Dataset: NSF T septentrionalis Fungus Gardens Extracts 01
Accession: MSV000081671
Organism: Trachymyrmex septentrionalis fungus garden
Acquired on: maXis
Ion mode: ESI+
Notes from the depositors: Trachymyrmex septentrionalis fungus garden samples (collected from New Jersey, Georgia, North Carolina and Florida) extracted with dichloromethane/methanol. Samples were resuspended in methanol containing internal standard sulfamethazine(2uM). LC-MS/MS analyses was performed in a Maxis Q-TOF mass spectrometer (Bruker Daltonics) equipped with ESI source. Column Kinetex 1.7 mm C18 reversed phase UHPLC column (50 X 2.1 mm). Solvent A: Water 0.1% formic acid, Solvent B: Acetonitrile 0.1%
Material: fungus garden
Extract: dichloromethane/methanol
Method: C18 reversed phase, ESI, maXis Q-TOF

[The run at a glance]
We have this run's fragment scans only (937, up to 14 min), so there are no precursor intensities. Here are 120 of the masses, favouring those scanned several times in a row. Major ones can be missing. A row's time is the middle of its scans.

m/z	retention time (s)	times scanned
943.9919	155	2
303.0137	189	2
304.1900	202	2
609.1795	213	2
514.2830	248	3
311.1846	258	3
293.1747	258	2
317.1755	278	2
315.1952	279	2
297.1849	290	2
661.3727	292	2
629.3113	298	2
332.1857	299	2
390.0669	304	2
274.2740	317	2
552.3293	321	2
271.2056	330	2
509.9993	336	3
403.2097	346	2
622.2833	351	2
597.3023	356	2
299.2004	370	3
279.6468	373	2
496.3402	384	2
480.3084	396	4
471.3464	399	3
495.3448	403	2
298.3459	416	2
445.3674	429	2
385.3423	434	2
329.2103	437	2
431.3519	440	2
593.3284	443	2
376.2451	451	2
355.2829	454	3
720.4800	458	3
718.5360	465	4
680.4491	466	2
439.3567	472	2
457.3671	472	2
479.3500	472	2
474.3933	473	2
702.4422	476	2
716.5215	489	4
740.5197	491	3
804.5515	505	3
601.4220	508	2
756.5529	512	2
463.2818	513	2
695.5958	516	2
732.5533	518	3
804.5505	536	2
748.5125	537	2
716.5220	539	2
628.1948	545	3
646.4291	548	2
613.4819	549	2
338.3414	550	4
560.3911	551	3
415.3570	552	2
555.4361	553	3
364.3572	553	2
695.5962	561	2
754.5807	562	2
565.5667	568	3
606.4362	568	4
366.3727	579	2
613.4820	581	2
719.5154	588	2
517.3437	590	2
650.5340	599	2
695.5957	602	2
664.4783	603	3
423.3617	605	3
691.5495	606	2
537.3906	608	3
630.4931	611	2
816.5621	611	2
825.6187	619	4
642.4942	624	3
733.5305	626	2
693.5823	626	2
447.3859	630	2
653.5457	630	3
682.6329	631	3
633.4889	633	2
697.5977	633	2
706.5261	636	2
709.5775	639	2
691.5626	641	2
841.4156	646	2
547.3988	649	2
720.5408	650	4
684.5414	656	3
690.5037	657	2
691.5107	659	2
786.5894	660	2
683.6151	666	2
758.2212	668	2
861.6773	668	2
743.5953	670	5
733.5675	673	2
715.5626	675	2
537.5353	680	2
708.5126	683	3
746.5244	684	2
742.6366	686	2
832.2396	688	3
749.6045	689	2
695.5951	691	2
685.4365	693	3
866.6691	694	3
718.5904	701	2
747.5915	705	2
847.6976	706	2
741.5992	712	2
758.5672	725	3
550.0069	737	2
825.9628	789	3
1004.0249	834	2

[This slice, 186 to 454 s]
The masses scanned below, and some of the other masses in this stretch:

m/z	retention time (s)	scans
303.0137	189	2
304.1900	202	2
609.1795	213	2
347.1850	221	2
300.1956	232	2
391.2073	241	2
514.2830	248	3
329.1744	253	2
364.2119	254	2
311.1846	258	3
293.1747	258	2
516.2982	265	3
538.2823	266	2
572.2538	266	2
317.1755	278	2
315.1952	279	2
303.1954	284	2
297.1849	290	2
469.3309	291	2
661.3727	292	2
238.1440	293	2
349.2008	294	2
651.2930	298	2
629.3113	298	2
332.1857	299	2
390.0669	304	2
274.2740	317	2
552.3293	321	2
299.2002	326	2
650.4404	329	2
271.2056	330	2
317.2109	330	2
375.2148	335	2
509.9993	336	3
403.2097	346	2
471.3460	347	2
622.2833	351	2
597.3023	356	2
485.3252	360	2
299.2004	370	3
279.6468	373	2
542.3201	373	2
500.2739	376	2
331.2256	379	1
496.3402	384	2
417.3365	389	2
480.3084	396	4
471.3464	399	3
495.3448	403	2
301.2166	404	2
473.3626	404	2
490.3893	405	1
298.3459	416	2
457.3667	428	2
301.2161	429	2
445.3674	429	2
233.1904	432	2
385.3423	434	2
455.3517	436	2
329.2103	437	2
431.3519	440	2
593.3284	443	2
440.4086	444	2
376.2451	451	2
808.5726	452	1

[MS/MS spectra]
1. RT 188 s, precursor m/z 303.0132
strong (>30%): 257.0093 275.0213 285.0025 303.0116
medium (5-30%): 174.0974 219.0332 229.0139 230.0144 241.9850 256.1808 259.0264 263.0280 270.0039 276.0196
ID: Tentatively Ellagic acid, O=c1oc2c(O)c(O)cc3c(=O)oc4c(O)c(O)cc1c4c23 (C14H6O8, [M+H]+).

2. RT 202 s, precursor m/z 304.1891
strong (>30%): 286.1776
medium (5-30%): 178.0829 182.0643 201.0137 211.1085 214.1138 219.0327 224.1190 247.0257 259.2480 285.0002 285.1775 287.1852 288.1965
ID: Best ion formula, uncertain: C18H26NO3+. A better scan would help confirm this.

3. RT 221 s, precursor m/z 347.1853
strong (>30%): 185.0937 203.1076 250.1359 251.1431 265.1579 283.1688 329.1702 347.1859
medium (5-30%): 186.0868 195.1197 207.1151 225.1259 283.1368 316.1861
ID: Ion C20H27O5+, likely [M+H]+ of C20H26O5; structure open.

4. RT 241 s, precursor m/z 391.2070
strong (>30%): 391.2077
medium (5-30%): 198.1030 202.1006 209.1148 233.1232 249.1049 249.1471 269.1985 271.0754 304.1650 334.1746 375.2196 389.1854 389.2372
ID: Best ion formula, uncertain: C20H32NaO6+. A better scan would help confirm this.

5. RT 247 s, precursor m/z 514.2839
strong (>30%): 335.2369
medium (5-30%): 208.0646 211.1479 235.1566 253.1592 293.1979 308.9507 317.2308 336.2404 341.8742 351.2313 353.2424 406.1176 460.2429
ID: The ion is C26H44NO7S+. Confidence 0.95. Class: Steroids and steroid derivatives.
Chance of each structure for C26H43NO7S [M+H]+: 7-oxo-taurodeoxycholate, CC(CCC(=O)NCCS(=O)(=O)O)C1CCC2C3C(=O)CC4CC(O)CCC4(C)C3CC(O)C12C: 11% | CC(CCC(=O)NCCS(=O)(=O)O)C1CCC2C3C(O)CC4CC(=O)CCC4(C)C3CC(O)C12C: 3% | other: 86%
Peak assignments: m/z 351.2313 C24H31O2+ | m/z 335.2369 C24H31O+ | m/z 253.1592 C18H21O+ | m/z 211.1479 C16H19+ | m/z 208.0646 C7H14NO4S+

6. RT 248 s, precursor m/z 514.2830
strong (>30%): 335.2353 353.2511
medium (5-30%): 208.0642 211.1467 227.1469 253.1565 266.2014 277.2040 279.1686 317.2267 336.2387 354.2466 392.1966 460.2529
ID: Ion C26H44NO7S+, likely [M+H]+ of C26H43NO7S; structure open. Confidence 0.83. Class: Steroids and steroid derivatives.
Chance of each structure for C26H43NO7S [M+H]+: 7-oxo-taurodeoxycholate, CC(CCC(=O)NCCS(=O)(=O)O)C1CCC2C3C(=O)CC4CC(O)CCC4(C)C3CC(O)C12C: 49% | CC(C=CC(=O)NCCS(=O)(=O)O)C1CCC2C3C(O)C(O)C4CC(O)CCC4(C)C3CCC12C: 4% | other: 47%
Peak assignments: m/z 460.2529 C26H38NO4S+ (loss of 3 H2O) | m/z 353.2511 C21H37O2S+ (loss of C5H7NO5) | m/z 335.2353 C24H31O+ | m/z 317.2267 C24H29+ | m/z 277.2040 C17H27NO2+• | m/z 266.2014 C20H26+• | m/z 227.1469 C13H23OS+ | m/z 208.0642 C7H14NO4S+

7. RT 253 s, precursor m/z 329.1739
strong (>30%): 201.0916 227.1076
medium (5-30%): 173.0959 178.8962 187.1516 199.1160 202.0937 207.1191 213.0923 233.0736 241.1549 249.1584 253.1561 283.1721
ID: Ion C20H25O4+, likely [M+H]+ of C20H24O4; structure open.

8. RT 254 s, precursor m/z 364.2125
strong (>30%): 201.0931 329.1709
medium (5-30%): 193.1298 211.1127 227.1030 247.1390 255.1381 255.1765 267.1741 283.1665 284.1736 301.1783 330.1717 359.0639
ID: Best ion formula, uncertain: C20H30NO5+. Some main peaks are unassigned, so the spectrum may be mixed.

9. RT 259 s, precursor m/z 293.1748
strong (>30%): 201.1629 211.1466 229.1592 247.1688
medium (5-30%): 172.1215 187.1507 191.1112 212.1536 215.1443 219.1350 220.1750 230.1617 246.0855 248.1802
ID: The ion is C17H25O4+. A better scan would help confirm this. Confidence 0.97.
Peak assignments: m/z 247.1688 C16H23O2+ (loss of CH2O2) | m/z 229.1592 C16H21O+ (loss of CH2O2 + H2O) | m/z 201.1629 C15H21+ (loss of C2H4O4)

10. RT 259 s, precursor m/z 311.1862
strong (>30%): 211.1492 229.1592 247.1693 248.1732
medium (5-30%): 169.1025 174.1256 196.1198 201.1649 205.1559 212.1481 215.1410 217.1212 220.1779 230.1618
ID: Best ion formula, uncertain: C17H27O5+. This ion alone may not settle the call. Confidence 0.82.
Peak assignments: m/z 247.1693 C16H23O2+ (loss of CH2O2 + H2O) | m/z 229.1592 C16H21O+ | m/z 217.1212 C14H17O2+

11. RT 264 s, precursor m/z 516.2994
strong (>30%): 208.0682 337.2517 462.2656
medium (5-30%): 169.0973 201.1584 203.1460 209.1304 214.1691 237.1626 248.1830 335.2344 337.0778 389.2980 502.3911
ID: The ion is C26H46NO7S+. A better scan would help confirm this.

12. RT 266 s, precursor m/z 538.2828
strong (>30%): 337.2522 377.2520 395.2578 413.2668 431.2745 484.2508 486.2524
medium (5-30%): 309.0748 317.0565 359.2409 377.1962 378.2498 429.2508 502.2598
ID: Best ion formula, uncertain: C26H45NNaO7S+. Confidence 0.82. Class: Steroids and steroid derivatives. A better scan would help confirm this.
Peak assignments: m/z 431.2745 C24H40NaO5+ (loss of C2H5NO2S) | m/z 413.2668 C24H38NaO4+ (loss of C2H7NO3S) | m/z 395.2578 C21H40NaO3S+ (loss of C5H5NO4) | m/z 378.2498 C18H36NO7+ (loss of C8H9NaS) | m/z 377.1962 C16H34NaO6S+ (loss of C10H11NO)

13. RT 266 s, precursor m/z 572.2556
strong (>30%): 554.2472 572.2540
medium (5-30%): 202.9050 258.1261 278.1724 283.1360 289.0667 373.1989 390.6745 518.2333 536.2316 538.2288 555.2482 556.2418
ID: Formula candidates: C30H36F2N3O6+ 0.10.

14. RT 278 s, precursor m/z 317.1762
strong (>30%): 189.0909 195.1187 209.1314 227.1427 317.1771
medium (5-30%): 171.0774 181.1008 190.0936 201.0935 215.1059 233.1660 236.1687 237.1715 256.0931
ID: Best ion formula, uncertain: C19H25O4+. A better scan would help confirm this. Confidence 0.90.
Peak assignments: m/z 317.1771 C19H25O4+ (precursor) | m/z 227.1427 C16H19O+ (loss of C3H6O3) | m/z 215.1059 C14H15O2+ (loss of C5H10O2) | m/z 209.1314 C16H17+ (loss of C3H8O4) | m/z 189.0909 C12H13O2+ (loss of C7H12O2) | m/z 181.1008 C14H13+ (loss of C5H12O4)

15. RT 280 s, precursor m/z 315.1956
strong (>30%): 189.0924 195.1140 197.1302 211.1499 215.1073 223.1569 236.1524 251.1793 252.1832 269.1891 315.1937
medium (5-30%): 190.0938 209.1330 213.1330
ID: The ion is C20H27O3+. Some main peaks are unassigned, so the spectrum may be mixed.

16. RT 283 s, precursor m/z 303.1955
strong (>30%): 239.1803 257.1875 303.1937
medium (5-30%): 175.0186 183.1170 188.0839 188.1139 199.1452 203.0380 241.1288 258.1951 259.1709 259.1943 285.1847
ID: The ion is C19H27O3+.

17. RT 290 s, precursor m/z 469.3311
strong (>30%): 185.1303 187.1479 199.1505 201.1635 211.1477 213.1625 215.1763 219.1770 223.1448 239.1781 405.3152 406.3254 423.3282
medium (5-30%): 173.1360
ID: Best ion formula, uncertain: C30H45O4+. A better scan would help confirm this.

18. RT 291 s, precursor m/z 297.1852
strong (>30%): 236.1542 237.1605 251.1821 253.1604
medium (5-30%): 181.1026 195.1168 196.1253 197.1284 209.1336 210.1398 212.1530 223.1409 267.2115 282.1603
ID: Best ion formula, uncertain: C20H25O2+. This ion alone may not settle the call.

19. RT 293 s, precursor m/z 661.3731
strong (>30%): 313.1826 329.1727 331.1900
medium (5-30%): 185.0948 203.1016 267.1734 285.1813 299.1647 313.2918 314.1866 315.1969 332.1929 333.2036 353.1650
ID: The ion is C40H53O8+. A better scan would help confirm this.

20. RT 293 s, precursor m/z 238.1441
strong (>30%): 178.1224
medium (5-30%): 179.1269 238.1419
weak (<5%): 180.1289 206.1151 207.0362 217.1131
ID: Ion C13H20NO3+, likely [M+H]+ of C13H19NO3; structure open. A better scan would help confirm this. Confidence 0.77.
Peak assignments: m/z 238.1419 C13H20NO3+ (precursor) | m/z 178.1224 C11H16NO+ (loss of C2H4O2)

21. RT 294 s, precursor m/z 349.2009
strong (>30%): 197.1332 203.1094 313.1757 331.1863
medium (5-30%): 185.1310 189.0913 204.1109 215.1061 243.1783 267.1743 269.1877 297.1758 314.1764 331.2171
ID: Ion C20H29O5+, likely [M+H]+ of C20H28O5; structure open. Some main peaks are unassigned, so the spectrum may be mixed.

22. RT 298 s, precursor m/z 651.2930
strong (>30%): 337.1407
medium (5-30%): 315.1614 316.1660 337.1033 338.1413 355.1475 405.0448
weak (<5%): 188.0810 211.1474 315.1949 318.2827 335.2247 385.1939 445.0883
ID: Best ion formula, uncertain: C38H44NaO8+. A better scan would help confirm this. Confidence 0.78.
Peak assignments: m/z 355.1475 C28H19+ | m/z 337.1407 C19H22NaO4+ | m/z 337.1033 C18H18NaO5+ | m/z 316.1660 C19H24O4+•

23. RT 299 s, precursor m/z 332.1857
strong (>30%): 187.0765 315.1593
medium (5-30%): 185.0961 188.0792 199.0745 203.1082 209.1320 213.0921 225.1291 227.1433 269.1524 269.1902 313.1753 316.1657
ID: Ion C19H26NO4+, likely [M+NH4]+ of C19H22O4; structure open.

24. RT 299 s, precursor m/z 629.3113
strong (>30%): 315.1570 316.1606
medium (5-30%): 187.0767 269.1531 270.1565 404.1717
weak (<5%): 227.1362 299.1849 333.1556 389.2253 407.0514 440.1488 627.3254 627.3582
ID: Comes out with scan 23, and together they fit one molecule, C19H22O4, as [M+NH4]+ there and [2M+H]+ here. That would make the ion C38H45O8+.

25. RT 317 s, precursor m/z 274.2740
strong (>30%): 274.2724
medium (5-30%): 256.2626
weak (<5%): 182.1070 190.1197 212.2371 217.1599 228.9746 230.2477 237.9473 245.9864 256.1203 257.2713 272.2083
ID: Ion C16H36NO2+, likely [M+H]+ of C16H35NO2; structure open. A better scan would help confirm this. Confidence 0.72.
Peak assignments: m/z 274.2724 C16H36NO2+ (precursor) | m/z 256.2626 C16H34NO+ (loss of H2O) | m/z 230.2477 C14H32NO+ (loss of C2H4O) | m/z 212.2371 C14H30N+ (loss of C2H6O2)

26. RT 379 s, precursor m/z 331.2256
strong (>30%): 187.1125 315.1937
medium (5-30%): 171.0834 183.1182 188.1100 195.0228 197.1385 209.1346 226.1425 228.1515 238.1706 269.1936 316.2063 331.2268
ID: Best ion formula, uncertain: C21H31O3+. Confidence 0.86.
Peak assignments: m/z 315.1937 C20H27O3+ (loss of CH4) | m/z 238.1706 C18H22+• | m/z 228.1515 C16H20O+• | m/z 187.1125 C13H15O+ (loss of C8H16O2)

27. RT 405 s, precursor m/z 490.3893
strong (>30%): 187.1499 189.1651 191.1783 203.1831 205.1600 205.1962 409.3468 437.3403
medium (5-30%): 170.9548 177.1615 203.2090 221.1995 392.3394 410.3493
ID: The ion is C30H52NO4+. Some main peaks are unassigned, so the spectrum may be mixed.

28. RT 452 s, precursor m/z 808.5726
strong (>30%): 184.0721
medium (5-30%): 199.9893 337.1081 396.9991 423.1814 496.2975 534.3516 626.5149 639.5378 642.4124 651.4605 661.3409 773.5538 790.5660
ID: Best ion formula, uncertain: C42H83NO11P+. A better scan would help confirm this. Confidence 0.67.
Chance of each structure: CCCCCCCCCCCCCCCC(=O)OCC(COP(=O)([O-])OCC[N+](C)(C)C)OC(=O)CCCCCCCC1OOC(CCCCCCCC)O1 as [M+H]+: 24% | CCCCCCCCCCCCCCCC(=O)OCC(COP(=O)(O)OCC[N+](C)(C)C)OC(=O)CCCCCCCC1OOOC1CCCCCCCC as [M]+: 3% | other: 73%
Peak assignments: m/z 773.5538 C42H80NO9P+• | m/z 651.4605 C34H68O9P+ (loss of C8H15NO2) | m/z 626.5149 C40H68NO4+

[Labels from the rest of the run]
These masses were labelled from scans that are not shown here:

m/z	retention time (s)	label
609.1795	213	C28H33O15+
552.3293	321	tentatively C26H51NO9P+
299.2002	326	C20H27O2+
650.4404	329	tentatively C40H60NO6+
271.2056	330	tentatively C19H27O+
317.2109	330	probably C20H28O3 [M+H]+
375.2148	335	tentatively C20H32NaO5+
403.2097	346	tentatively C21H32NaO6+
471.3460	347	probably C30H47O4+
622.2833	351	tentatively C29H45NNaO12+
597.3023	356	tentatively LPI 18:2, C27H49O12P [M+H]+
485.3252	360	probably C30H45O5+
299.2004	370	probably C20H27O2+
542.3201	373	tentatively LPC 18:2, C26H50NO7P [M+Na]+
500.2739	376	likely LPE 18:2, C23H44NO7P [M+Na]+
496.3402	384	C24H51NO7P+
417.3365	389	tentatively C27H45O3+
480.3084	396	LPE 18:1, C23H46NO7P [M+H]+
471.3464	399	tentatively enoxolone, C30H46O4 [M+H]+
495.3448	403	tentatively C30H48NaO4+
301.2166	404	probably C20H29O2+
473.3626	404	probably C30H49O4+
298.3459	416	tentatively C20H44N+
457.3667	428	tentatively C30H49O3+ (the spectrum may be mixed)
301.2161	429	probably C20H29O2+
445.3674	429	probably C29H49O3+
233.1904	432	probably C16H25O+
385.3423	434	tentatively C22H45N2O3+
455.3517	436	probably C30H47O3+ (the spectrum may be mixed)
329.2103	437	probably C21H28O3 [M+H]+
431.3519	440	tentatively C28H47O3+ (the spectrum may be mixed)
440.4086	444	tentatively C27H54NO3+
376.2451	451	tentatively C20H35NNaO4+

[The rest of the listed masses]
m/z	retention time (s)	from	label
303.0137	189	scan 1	tentatively Ellagic acid, C14H6O8 [M+H]+
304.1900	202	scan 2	tentatively C18H26NO3+
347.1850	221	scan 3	probably C20H26O5 [M+H]+
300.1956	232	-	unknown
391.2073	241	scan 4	tentatively C20H32NaO6+
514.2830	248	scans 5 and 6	probably C26H43NO7S [M+H]+
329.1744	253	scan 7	probably C20H24O4 [M+H]+
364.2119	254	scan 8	tentatively C20H30NO5+ (the spectrum may be mixed)
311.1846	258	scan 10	tentatively C17H27O5+
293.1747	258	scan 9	probably C17H25O4+
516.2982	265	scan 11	probably C26H46NO7S+
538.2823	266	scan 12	tentatively C26H45NNaO7S+
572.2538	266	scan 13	unknown
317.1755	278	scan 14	tentatively C19H25O4+
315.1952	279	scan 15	probably C20H27O3+ (the spectrum may be mixed)
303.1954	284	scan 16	probably C19H27O3+
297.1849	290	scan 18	tentatively C20H25O2+
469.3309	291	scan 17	tentatively C30H45O4+
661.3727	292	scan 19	probably C40H53O8+
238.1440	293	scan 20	probably C13H19NO3 [M+H]+
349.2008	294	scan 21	probably C20H28O5 [M+H]+ (the spectrum may be mixed)
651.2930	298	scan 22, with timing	probably [2M+Na]+ of the molecule that gives 332.1857 (C19H22O4)
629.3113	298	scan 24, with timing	probably [2M+H]+ of the molecule that gives 332.1857 (C19H22O4)
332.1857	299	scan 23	probably C19H22O4 [M+NH4]+
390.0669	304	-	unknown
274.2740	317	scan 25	probably C16H35NO2 [M+H]+
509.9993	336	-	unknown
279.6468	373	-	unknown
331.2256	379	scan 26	tentatively C21H31O3+
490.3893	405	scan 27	probably C30H52NO4+ (the spectrum may be mixed)
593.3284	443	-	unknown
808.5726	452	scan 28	tentatively C42H83NO11P+

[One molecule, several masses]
- At 299 s, 3 masses probably come from one molecule, C19H22O4: 332.1857 [M+NH4]+, 629.3113 [2M+H]+ and 651.2930 [2M+Na]+.